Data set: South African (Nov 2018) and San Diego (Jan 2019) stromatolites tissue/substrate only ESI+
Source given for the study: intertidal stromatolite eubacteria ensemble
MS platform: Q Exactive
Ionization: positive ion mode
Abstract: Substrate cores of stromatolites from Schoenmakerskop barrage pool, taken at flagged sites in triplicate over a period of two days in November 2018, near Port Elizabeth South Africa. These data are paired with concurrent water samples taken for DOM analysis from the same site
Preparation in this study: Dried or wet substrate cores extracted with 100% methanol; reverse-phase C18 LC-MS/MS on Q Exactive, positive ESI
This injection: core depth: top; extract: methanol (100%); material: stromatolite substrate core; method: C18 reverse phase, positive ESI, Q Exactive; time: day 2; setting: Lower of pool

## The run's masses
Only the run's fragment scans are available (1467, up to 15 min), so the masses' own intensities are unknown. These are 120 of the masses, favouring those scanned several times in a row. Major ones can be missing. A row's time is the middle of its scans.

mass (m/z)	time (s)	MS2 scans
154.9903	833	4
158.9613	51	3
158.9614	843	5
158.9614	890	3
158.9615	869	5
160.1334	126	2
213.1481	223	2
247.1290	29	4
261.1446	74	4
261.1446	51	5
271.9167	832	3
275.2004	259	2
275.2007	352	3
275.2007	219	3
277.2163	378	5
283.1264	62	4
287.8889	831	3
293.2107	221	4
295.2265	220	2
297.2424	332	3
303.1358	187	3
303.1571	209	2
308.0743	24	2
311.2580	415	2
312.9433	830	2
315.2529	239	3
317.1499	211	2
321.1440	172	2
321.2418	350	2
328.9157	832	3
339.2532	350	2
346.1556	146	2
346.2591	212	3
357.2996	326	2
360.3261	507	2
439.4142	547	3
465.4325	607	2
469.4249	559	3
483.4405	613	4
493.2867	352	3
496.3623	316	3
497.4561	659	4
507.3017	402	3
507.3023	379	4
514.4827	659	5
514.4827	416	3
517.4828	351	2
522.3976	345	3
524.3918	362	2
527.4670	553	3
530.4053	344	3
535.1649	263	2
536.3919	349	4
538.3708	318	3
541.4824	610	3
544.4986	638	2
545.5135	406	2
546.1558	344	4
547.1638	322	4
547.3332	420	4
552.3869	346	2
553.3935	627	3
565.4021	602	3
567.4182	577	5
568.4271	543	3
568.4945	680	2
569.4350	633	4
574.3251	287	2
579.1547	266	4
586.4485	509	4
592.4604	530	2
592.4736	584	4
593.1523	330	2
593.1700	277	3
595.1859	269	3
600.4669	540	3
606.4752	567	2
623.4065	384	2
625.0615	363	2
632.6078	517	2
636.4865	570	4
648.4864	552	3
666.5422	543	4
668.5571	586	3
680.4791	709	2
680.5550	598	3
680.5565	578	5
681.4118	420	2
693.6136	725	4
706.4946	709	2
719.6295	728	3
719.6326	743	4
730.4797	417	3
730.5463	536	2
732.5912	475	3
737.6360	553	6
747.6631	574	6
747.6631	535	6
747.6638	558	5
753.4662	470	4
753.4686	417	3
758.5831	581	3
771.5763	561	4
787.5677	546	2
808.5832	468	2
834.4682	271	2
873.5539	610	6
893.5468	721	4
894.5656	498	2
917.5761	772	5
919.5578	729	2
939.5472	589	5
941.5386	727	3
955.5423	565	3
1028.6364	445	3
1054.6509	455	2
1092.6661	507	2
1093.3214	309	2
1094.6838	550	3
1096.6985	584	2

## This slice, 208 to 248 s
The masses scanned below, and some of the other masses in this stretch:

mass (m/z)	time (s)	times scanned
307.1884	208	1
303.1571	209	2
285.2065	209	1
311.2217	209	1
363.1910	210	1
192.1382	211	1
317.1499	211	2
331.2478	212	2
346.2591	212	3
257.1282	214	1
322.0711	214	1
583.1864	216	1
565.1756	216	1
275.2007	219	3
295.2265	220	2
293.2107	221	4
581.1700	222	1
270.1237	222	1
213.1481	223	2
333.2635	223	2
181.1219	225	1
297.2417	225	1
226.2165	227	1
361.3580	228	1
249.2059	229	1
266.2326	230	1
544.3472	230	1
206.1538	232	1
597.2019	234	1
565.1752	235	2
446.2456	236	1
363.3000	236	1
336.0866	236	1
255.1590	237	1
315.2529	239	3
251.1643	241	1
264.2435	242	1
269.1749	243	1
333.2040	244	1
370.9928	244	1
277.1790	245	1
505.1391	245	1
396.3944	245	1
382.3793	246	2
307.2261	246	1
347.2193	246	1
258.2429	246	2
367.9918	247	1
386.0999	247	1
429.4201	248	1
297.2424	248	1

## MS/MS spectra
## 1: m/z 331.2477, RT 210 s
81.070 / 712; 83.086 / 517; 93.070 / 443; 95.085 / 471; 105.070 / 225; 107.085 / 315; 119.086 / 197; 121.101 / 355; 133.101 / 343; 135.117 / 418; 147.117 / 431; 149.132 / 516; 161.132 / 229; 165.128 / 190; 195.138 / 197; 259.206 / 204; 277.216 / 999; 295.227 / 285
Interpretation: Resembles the [M+H]+ spectrum of 13,14-dihydro Prostaglandin E1 (CCCCCC(O)CCC1C(O)CC(=O)C1CCCCCCC(=O)O, m/z 357.2636); the precursor differs by -C2H2. (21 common, 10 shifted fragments) So [M+H]+ of C18H34O5. The formula is firmer than the structure.
Peak assignments:
- 81.070 C6H9+
- 83.086 C6H11+
- 93.070 C7H9+
- 95.085 C7H11+
- 105.070 C8H9+
- 107.085 C8H11+
- 119.086 C9H11+
- 121.101 C9H13+
- 133.101 C10H13+
- 135.117 C10H15+
- 147.117 C11H15+
- 149.132 C11H17+
- 161.132 C12H17+
- 259.206 C18H27O+
- 277.216 C18H29O2+ loss of 3 H2O
- 295.227 C18H31O3+ loss of 2 H2O

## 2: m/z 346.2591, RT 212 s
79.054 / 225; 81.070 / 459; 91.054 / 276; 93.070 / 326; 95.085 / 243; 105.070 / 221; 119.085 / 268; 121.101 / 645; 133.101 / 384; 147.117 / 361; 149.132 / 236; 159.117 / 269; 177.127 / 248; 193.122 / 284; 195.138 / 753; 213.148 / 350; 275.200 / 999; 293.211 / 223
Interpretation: Likely formula C18H32O5 ([M+NH4]+, ion C18H36NO5+). Class: Fatty Acyls.
Peak assignments:
- 79.054 C6H7+
- 81.070 C6H9+
- 91.054 C7H7+
- 93.070 C7H9+
- 95.085 C7H11+
- 105.070 C8H9+
- 119.085 C9H11+
- 121.101 C9H13+
- 133.101 C10H13+
- 147.117 C11H15+
- 149.132 C11H17+
- 159.117 C12H15+
- 177.127 C12H17O+
- 213.148 C12H21O3+
- 275.200 C18H27O2+
- 293.211 C18H29O3+ loss of 2 H2O + NH3

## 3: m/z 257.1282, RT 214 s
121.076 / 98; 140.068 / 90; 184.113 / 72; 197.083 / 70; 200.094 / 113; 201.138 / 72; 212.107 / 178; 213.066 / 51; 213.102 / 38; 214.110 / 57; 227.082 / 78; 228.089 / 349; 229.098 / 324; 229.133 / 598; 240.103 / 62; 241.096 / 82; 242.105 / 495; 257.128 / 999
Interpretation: Ion formula C15H17N2O2+; adduct and structure open. May be an in-source fragment.
Peak assignments:
- 121.076 C7H9N2+
- 184.113 C13H14N+ loss of C2H3NO2
- 197.083 C13H11NO+•
- 200.094 C12H12N2O+•
- 201.138 C13H17N2+ loss of C2O2
- 212.107 C14H14NO+ loss of CH3NO
- 213.066 C12H9N2O2+ loss of C3H8
- 213.102 C13H13N2O+ loss of C2H4O
- 227.082 C13H11N2O2+ loss of C2H6
- 228.089 C13H12N2O2+•
- 229.098 C13H13N2O2+ loss of C2H4
- 229.133 C14H17N2O+ loss of CO
- 240.103 C15H14NO2+ loss of NH3
- 241.096 C14H13N2O2+ loss of CH4
- 242.105 C14H14N2O2+•
- 257.128 precursor

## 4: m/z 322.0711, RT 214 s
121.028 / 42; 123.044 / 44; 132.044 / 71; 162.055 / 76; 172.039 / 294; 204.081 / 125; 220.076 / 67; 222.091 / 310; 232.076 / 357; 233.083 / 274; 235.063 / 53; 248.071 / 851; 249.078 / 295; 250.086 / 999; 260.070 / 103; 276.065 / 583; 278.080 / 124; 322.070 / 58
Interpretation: Likely formula C18H11NO5 ([M+H]+, ion C18H12NO5+).
Peak assignments:
- 121.028 C7H5O2+
- 132.044 C8H6NO+
- 172.039 C10H6NO2+
- 204.081 C15H10N+
- 220.076 C15H10NO+
- 222.091 C15H12NO+ loss of C3O4
- 232.076 C16H10NO+ loss of C2H2O4
- 233.083 C16H11NO+•
- 248.071 C16H10NO2+ loss of C2H2O3
- 249.078 C16H11NO2+•
- 250.086 C16H12NO2+ loss of C2O3
- 260.070 C17H10NO2+ loss of CH2O3
- 276.065 C17H10NO3+ loss of CH2O2
- 322.070 precursor

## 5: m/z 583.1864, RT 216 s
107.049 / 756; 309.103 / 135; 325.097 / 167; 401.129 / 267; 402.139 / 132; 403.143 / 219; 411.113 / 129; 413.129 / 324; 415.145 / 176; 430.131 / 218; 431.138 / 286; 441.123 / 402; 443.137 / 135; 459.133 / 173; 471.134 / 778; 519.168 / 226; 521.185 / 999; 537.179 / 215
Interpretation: Losses from the precursor: CH2O2 to 537.179. Ranked ion formulas (unconfirmed): C36H27N2O6+ 0.56. If right, neutral C36H26N2O6, [M+H]+. Assuming C36H27N2O6+: assigned product ions: 537.179 C35H25N2O4+, 521.185 C35H25N2O3+, 519.168 C35H23N2O3+, 471.134 C30H19N2O4+, 459.133 C29H19N2O4+, 443.137 C29H19N2O3+, 441.123 C29H17N2O3+, 431.138 C28H19N2O3+, 415.145 C28H19N2O2+, 413.129 C28H17N2O2+, 411.113 C28H15N2O2+, 403.143 C27H19N2O2+, 401.129 C27H17N2O2+, 325.097 C21H13N2O2+, 309.103 C21H13N2O+, 107.049 C7H7O+. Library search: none.

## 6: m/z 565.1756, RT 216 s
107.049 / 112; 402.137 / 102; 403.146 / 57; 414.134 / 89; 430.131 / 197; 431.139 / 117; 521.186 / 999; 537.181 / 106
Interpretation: Losses from the precursor: CO to 537.181, CO2 to 521.186. By mass alone: 107.049 C7H7O+. Formula: undetermined. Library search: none.

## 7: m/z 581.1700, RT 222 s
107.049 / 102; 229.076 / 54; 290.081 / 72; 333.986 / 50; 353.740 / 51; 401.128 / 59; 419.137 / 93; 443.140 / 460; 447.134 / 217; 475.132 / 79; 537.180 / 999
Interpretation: Losses from the precursor: CO2 to 537.180. By mass alone: 107.049 C7H7O+. Formula: undetermined. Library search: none.

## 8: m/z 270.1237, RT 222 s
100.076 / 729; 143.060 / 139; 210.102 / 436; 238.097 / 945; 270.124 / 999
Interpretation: Likely formula C15H15N3O2 ([M+H]+, ion C15H16N3O2+).
Peak assignments:
- 100.076 C5H10NO+
- 143.060 C9H7N2+
- 210.102 C13H12N3+ loss of C2H4O2
- 238.097 C14H12N3O+ loss of CH4O
- 270.124 precursor

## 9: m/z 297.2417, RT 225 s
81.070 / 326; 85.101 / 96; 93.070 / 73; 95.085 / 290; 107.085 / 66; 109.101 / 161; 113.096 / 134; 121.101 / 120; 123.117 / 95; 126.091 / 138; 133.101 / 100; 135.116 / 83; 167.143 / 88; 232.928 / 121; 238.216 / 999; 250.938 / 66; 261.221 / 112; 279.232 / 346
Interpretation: Ion formula C18H33O3+; adduct and structure open.
Peak assignments:
- 81.070 C6H9+
- 85.101 C6H13+
- 93.070 C7H9+
- 95.085 C7H11+
- 107.085 C8H11+
- 109.101 C8H13+
- 113.096 C7H13O+
- 121.101 C9H13+
- 123.117 C9H15+
- 133.101 C10H13+
- 135.116 C10H15+
- 167.143 C11H19O+
- 261.221 C18H29O+ loss of 2 H2O
- 279.232 C18H31O2+ loss of H2O

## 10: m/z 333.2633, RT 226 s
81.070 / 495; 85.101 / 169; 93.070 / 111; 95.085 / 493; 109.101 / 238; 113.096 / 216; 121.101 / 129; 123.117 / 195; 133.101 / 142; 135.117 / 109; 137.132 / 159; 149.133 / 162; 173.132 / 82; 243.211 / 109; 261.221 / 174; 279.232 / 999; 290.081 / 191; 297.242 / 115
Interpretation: Level 3: related to FA 18:1;O2, with +H2O (+18.0106 Da). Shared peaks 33, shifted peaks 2. Ion formula C18H37O5+. Likely change: water added: a hydrated form, or a less dehydrated ion of the same compound. The scaffold is a hypothesis.
Peak assignments:
- 81.070 C6H9+
- 85.101 C6H13+
- 93.070 C7H9+
- 95.085 C7H11+
- 109.101 C8H13+
- 113.096 C7H13O+
- 121.101 C9H13+
- 123.117 C9H15+
- 133.101 C10H13+
- 135.117 C10H15+
- 137.132 C10H17+
- 149.133 C11H17+
- 173.132 C13H17+
- 243.211 C18H27+
- 261.221 C18H29O+
- 279.232 C18H31O2+ loss of 3 H2O
- 297.242 C18H33O3+ loss of 2 H2O

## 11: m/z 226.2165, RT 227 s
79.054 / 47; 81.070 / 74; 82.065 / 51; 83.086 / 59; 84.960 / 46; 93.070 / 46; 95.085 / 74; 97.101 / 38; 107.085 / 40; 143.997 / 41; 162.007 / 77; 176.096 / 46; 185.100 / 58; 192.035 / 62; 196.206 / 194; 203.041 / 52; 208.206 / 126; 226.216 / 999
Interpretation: Ion formula C14H28NO+; adduct and structure open.
Peak assignments:
- 79.054 C6H7+
- 81.070 C6H9+
- 82.065 C5H8N+
- 83.086 C6H11+
- 93.070 C7H9+
- 95.085 C7H11+
- 97.101 C7H13+
- 107.085 C8H11+
- 196.206 C13H26N+ loss of CH2O
- 208.206 C14H26N+ loss of H2O
- 226.216 precursor

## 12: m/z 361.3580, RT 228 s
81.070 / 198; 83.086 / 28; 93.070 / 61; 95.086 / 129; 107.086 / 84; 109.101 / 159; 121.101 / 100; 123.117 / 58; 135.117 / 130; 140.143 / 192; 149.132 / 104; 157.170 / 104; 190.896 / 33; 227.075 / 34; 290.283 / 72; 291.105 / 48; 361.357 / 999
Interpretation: Likely formula C24H44N2 ([M+H]+, ion C24H45N2+).
Peak assignments:
- 81.070 C6H9+
- 83.086 C6H11+
- 93.070 C7H9+
- 95.086 C7H11+
- 107.086 C8H11+
- 109.101 C8H13+
- 121.101 C9H13+
- 123.117 C9H15+
- 135.117 C10H15+
- 140.143 C9H18N+
- 149.132 C11H17+
- 157.170 C9H21N2+
- 290.283 C20H36N+ loss of C4H9N
- 361.357 precursor
Ranked candidates for C24H44N2 [M+H]+:
- CC(C)=CCCC(C)=CCCC(C)=CCN(CC=C(C)C)CCCCN (in silico) (0.21)
- not listed (0.79)

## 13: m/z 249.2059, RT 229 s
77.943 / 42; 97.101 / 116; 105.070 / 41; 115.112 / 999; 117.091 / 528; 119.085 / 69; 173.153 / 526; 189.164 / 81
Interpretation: Ion formula C13H29O4+; adduct and structure open. Class: Organooxygen compounds.
Peak assignments:
- 97.101 C7H13+
- 105.070 C8H9+
- 115.112 C7H15O+
- 117.091 C6H13O2+
- 119.085 C9H11+
- 173.153 C10H21O2+ loss of C3H8O2

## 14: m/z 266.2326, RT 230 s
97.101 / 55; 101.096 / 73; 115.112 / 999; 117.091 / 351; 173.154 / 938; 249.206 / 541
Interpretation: [M+NH4]+ of C13H28O4, probably Tri(propylene glycol) butyl ether, CCCCOCC(C)OCC(C)OCC(C)O. Class: Organooxygen compounds.
Peak assignments:
- 97.101 C7H13+
- 101.096 C6H13O+
- 115.112 C7H15O+
- 117.091 C6H13O2+
- 173.154 C10H21O2+
- 249.206 C13H29O4+ loss of NH3
Ranked candidates for C13H28O4 [M+NH4]+:
- Tri(propylene glycol) butyl ether, CCCCOCC(C)OCC(C)OCC(C)O (0.71)
- 3-[3-(3-butoxypropoxy)propoxy]propan-1-ol, CCCCOCCCOCCCOCCCO (0.08)
- not listed (0.21)

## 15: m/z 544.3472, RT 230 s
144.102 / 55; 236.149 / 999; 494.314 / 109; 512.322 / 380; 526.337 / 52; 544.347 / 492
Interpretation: Level 4: C28H49NO9 | [M+H]+.
Peak assignments:
- 144.102 C7H14NO2+
- 236.149 C10H22NO5+
- 512.322 C27H46NO8+ loss of CH4O
- 526.337 C28H48NO8+ loss of H2O
- 544.347 precursor

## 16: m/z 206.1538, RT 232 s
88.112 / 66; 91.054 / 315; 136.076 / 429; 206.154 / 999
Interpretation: Likely formula C13H19NO ([M+H]+, ion C13H20NO+). Class: Benzene and substituted derivatives.
Peak assignments:
- 88.112 C5H14N+
- 91.054 C7H7+
- 136.076 C8H10NO+ loss of C5H10
- 206.154 precursor
Ranked candidates for C13H19NO [M+H]+:
- N-pentyl-2-phenylacetamide, CCCCCNC(=O)Cc1ccccc1 (0.09)
- N-(2-methylbutyl)-2-phenylacetamide, CCC(C)CNC(=O)Cc1ccccc1 (0.07)
- not listed (0.84)

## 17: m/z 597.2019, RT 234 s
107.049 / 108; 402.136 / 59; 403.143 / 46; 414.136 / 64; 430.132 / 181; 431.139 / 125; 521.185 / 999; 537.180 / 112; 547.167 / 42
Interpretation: Losses from the precursor: C2H4O2 to 537.180. By mass alone: 107.049 C7H7O+. Formula: undetermined. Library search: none.

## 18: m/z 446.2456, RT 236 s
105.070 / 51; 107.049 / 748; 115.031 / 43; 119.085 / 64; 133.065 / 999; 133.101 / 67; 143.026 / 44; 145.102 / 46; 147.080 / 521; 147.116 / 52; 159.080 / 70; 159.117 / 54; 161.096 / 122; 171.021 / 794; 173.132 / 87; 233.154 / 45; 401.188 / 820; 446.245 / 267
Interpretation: Losses from the precursor: C2H7N to 401.188. Ranked ion formulas (unconfirmed): C25H37NO4P+ 0.70; C26H37ClNO3+ 0.13. If right, neutral C25H36NO4P, [M+H]+. Assuming C25H37NO4P+: peaks explained: 401.188 C23H30O4P+, 173.132 C13H17+, 171.021 C7H8O3P+, 161.096 C11H13O+, 159.117 C12H15+, 159.080 C11H11O+, 147.116 C11H15+, 147.080 C10H11O+, 145.102 C11H13+, 133.101 C10H13+, 133.065 C9H9O+, 119.085 C9H11+, 107.049 C7H7O+, 105.070 C8H9+. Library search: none.

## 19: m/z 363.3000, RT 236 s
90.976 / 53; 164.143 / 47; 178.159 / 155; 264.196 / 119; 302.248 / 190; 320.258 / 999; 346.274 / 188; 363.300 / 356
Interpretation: Ion formula probably C22H39N2O2+.
Peak assignments:
- 164.143 C11H18N+
- 178.159 C12H20N+
- 264.196 C16H26NO2+ loss of C6H13N
- 302.248 C20H32NO+ loss of C2H7NO
- 320.258 C20H34NO2+ loss of C2H5N
- 346.274 C22H36NO2+ loss of NH3
- 363.300 precursor

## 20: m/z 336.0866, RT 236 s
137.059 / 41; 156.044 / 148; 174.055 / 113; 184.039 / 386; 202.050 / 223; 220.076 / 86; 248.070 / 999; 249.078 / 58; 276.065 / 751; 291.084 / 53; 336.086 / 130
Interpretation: Ion formula C19H14NO5+; adduct and structure open.
Peak assignments:
- 156.044 C10H6NO+
- 174.055 C10H8NO2+
- 184.039 C11H6NO2+
- 202.050 C11H8NO3+
- 220.076 C15H10NO+
- 248.070 C16H10NO2+ loss of C3H4O3
- 276.065 C17H10NO3+ loss of C2H4O2
- 336.086 precursor

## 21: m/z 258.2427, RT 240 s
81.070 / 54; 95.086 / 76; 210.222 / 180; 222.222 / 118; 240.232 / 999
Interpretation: A weak lead: SPB 15:1;O2, C15H31NO2, [M+H]+.
Peak assignments:
- 81.070 C6H9+
- 95.086 C7H11+
- 210.222 C14H28N+ loss of CH4O2
- 222.222 C15H28N+ loss of 2 H2O
- 240.232 C15H30NO+ loss of H2O

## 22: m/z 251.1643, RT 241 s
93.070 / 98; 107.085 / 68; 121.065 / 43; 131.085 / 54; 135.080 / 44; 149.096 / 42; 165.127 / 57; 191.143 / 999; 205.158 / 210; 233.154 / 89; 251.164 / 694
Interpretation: Ion formula C15H23O3+; adduct and structure open.
Peak assignments:
- 93.070 C7H9+
- 107.085 C8H11+
- 121.065 C8H9O+
- 131.085 C10H11+
- 135.080 C9H11O+
- 149.096 C10H13O+
- 165.127 C11H17O+ loss of C4H6O2
- 191.143 C13H19O+ loss of C2H4O2
- 205.158 C14H21O+ loss of CH2O2
- 233.154 C15H21O2+ loss of H2O
- 251.164 precursor

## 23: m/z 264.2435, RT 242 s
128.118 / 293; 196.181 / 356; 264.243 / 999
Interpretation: Likely formula C16H29N3 ([M+H]+, ion C16H30N3+).
Peak assignments:
- 128.118 C6H14N3+
- 196.181 C11H22N3+ loss of C5H8
- 264.243 precursor
Ranked candidates for C16H29N3 [M+H]+:
- 1,2,3-tris(3-methylbut-2-enyl)guanidine, CC(C)=CCN=C(NCC=C(C)C)NCC=C(C)C (0.21)
- CC(C)=CCNC(=N)N(CC=C(C)C)CC=C(C)C (in silico) (0.13)
- not listed (0.66)

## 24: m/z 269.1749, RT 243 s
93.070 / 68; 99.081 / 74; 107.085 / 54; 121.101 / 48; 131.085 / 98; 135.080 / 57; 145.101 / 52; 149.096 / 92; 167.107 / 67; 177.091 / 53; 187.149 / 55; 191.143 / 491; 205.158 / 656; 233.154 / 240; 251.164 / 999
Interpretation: Likely formula C15H24O4 ([M+H]+, ion C15H25O4+).
Peak assignments:
- 93.070 C7H9+
- 99.081 C6H11O+
- 107.085 C8H11+
- 121.101 C9H13+
- 131.085 C10H11+
- 135.080 C9H11O+
- 145.101 C11H13+
- 149.096 C10H13O+
- 167.107 C10H15O2+
- 187.149 C14H19+
- 191.143 C13H19O+ loss of C2H6O3
- 205.158 C14H21O+ loss of CH2O2 + H2O
- 233.154 C15H21O2+ loss of 2 H2O
- 251.164 C15H23O3+ loss of H2O

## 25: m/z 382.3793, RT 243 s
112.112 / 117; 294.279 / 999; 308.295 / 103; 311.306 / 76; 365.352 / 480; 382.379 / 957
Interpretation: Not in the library, but it fragments like FA 15:1 amide of spermidine offset by +14.0157 = +CH2. (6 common, 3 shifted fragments) So [M+H]+ of C23H47N3O. The scaffold is a hypothesis.
Peak assignments:
- 112.112 C7H14N+
- 294.279 C19H36NO+ loss of C4H12N2
- 308.295 C20H38NO+ loss of C3H10N2
- 311.306 C19H39N2O+ loss of C4H9N
- 365.352 C23H45N2O+ loss of NH3
- 382.379 precursor

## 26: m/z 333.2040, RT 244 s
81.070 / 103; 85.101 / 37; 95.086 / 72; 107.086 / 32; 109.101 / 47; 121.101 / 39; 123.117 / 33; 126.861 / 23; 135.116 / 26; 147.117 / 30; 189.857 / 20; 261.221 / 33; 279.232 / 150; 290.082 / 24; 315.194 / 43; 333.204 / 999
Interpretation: Likely formula C18H30O4 ([M+Na]+, ion C18H30NaO4+). This ion alone may not settle the call.
Peak assignments:
- 81.070 C6H9+
- 85.101 C6H13+
- 95.086 C7H11+
- 107.086 C8H11+
- 109.101 C8H13+
- 121.101 C9H13+
- 123.117 C9H15+
- 135.116 C10H15+
- 147.117 C11H15+
- 333.204 precursor

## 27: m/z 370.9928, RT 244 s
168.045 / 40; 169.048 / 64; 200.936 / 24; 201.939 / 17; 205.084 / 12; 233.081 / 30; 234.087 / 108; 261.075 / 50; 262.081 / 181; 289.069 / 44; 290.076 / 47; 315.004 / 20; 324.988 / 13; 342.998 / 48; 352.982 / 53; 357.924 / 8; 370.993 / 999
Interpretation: Losses from the precursor: H2O to 352.982, CO to 342.998. Formula: undetermined. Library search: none.

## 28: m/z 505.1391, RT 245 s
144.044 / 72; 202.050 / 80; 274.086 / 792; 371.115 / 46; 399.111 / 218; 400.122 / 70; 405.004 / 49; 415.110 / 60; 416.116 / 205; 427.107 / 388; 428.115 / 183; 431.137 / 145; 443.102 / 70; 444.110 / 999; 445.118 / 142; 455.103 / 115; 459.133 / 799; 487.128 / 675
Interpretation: Likely formula C30H20N2O6 ([M+H]+, ion C30H21N2O6+).
Peak assignments:
- 144.044 C9H6NO+
- 202.050 C11H8NO3+
- 274.086 C18H12NO2+
- 399.111 C24H17NO5+•
- 416.116 C27H16N2O3+•
- 427.107 C28H15N2O3+ loss of C2H6O3
- 428.115 C28H16N2O3+•
- 443.102 C28H15N2O4+ loss of C2H6O2
- 444.110 C28H16N2O4+•
- 445.118 C28H17N2O4+ loss of C2H4O2
- 455.103 C29H15N2O4+
- 459.133 C29H19N2O4+ loss of CH2O2
- 487.128 C30H19N2O5+ loss of H2O

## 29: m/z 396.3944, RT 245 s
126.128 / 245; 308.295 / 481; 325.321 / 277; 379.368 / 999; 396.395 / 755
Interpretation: Likely formula C24H49N3O ([M+H]+, ion C24H50N3O+). Class: Carboximidic acids and derivatives.
Peak assignments:
- 126.128 C8H16N+
- 308.295 C20H38NO+ loss of C4H12N2
- 325.321 C20H41N2O+ loss of C4H9N
- 379.368 C24H47N2O+ loss of NH3
- 396.395 precursor

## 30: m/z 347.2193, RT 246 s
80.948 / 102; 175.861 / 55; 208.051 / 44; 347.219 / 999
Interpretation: Ion formula probably C19H32NaO4+. This ion alone may not settle the call.

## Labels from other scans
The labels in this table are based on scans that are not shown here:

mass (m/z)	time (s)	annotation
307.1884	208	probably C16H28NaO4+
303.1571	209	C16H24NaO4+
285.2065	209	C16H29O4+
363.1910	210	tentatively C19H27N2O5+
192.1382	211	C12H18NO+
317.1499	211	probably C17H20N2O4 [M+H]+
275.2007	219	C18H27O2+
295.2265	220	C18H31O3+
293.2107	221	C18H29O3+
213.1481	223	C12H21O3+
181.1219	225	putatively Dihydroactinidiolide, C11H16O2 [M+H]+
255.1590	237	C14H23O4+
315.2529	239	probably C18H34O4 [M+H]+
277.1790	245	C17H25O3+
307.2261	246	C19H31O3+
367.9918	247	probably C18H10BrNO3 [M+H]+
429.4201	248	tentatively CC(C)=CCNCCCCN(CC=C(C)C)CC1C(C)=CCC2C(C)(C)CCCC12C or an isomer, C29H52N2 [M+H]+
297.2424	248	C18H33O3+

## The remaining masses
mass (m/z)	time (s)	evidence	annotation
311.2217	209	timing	probably [M+H-H2O]+ of the molecule that gives 346.2591 (C18H32O5)
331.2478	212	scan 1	probably C18H34O5 [M+H]+
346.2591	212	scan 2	probably C18H32O5 [M+NH4]+
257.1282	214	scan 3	C15H17N2O2+
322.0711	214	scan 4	probably C18H11NO5 [M+H]+
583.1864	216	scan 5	unknown
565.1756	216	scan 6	unknown
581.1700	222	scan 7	unknown
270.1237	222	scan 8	probably C15H15N3O2 [M+H]+
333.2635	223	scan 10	C18H37O5+
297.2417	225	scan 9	C18H33O3+
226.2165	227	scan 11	C14H28NO+
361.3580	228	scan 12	probably C24H44N2 [M+H]+
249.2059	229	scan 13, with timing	probably [M+H]+ of the molecule that gives 266.2326 (likely Tri(propylene glycol) butyl ether), usually a lab contaminant
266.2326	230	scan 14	likely Tri(propylene glycol) butyl ether, C13H28O4 [M+NH4]+, usually a lab contaminant
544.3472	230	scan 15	probably C28H49NO9 [M+H]+
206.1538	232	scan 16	probably C13H19NO [M+H]+
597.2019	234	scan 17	unknown
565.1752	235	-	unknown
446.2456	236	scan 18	unknown
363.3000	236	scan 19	tentatively C22H39N2O2+
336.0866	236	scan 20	C19H14NO5+
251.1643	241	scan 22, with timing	probably [M+H-H2O]+ of the molecule that gives 269.1749 (C15H24O4)
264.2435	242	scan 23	probably C16H29N3 [M+H]+
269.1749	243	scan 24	probably C15H24O4 [M+H]+
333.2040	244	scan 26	probably C18H30O4 [M+Na]+
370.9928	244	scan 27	unknown
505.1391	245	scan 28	probably C30H20N2O6 [M+H]+
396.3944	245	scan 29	probably C24H49N3O [M+H]+
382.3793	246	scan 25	probably C23H47N3O [M+H]+
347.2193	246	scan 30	tentatively C19H32NaO4+
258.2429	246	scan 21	tentatively SPB 15:1;O2, C15H31NO2 [M+H]+
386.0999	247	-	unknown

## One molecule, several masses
- At 212 s, 2 masses probably come from one molecule, C18H32O5: 346.2591 [M+NH4]+ and 311.2217 [M+H-H2O]+.
- At 230 s, 2 masses probably come from one molecule, likely Tri(propylene glycol) butyl ether (C13H28O4), usually a lab contaminant: 266.2326 [M+NH4]+ and 249.2059 [M+H]+.
- At 243 s, 2 masses probably come from one molecule, C15H24O4: 269.1749 [M+H]+ and 251.1643 [M+H-H2O]+.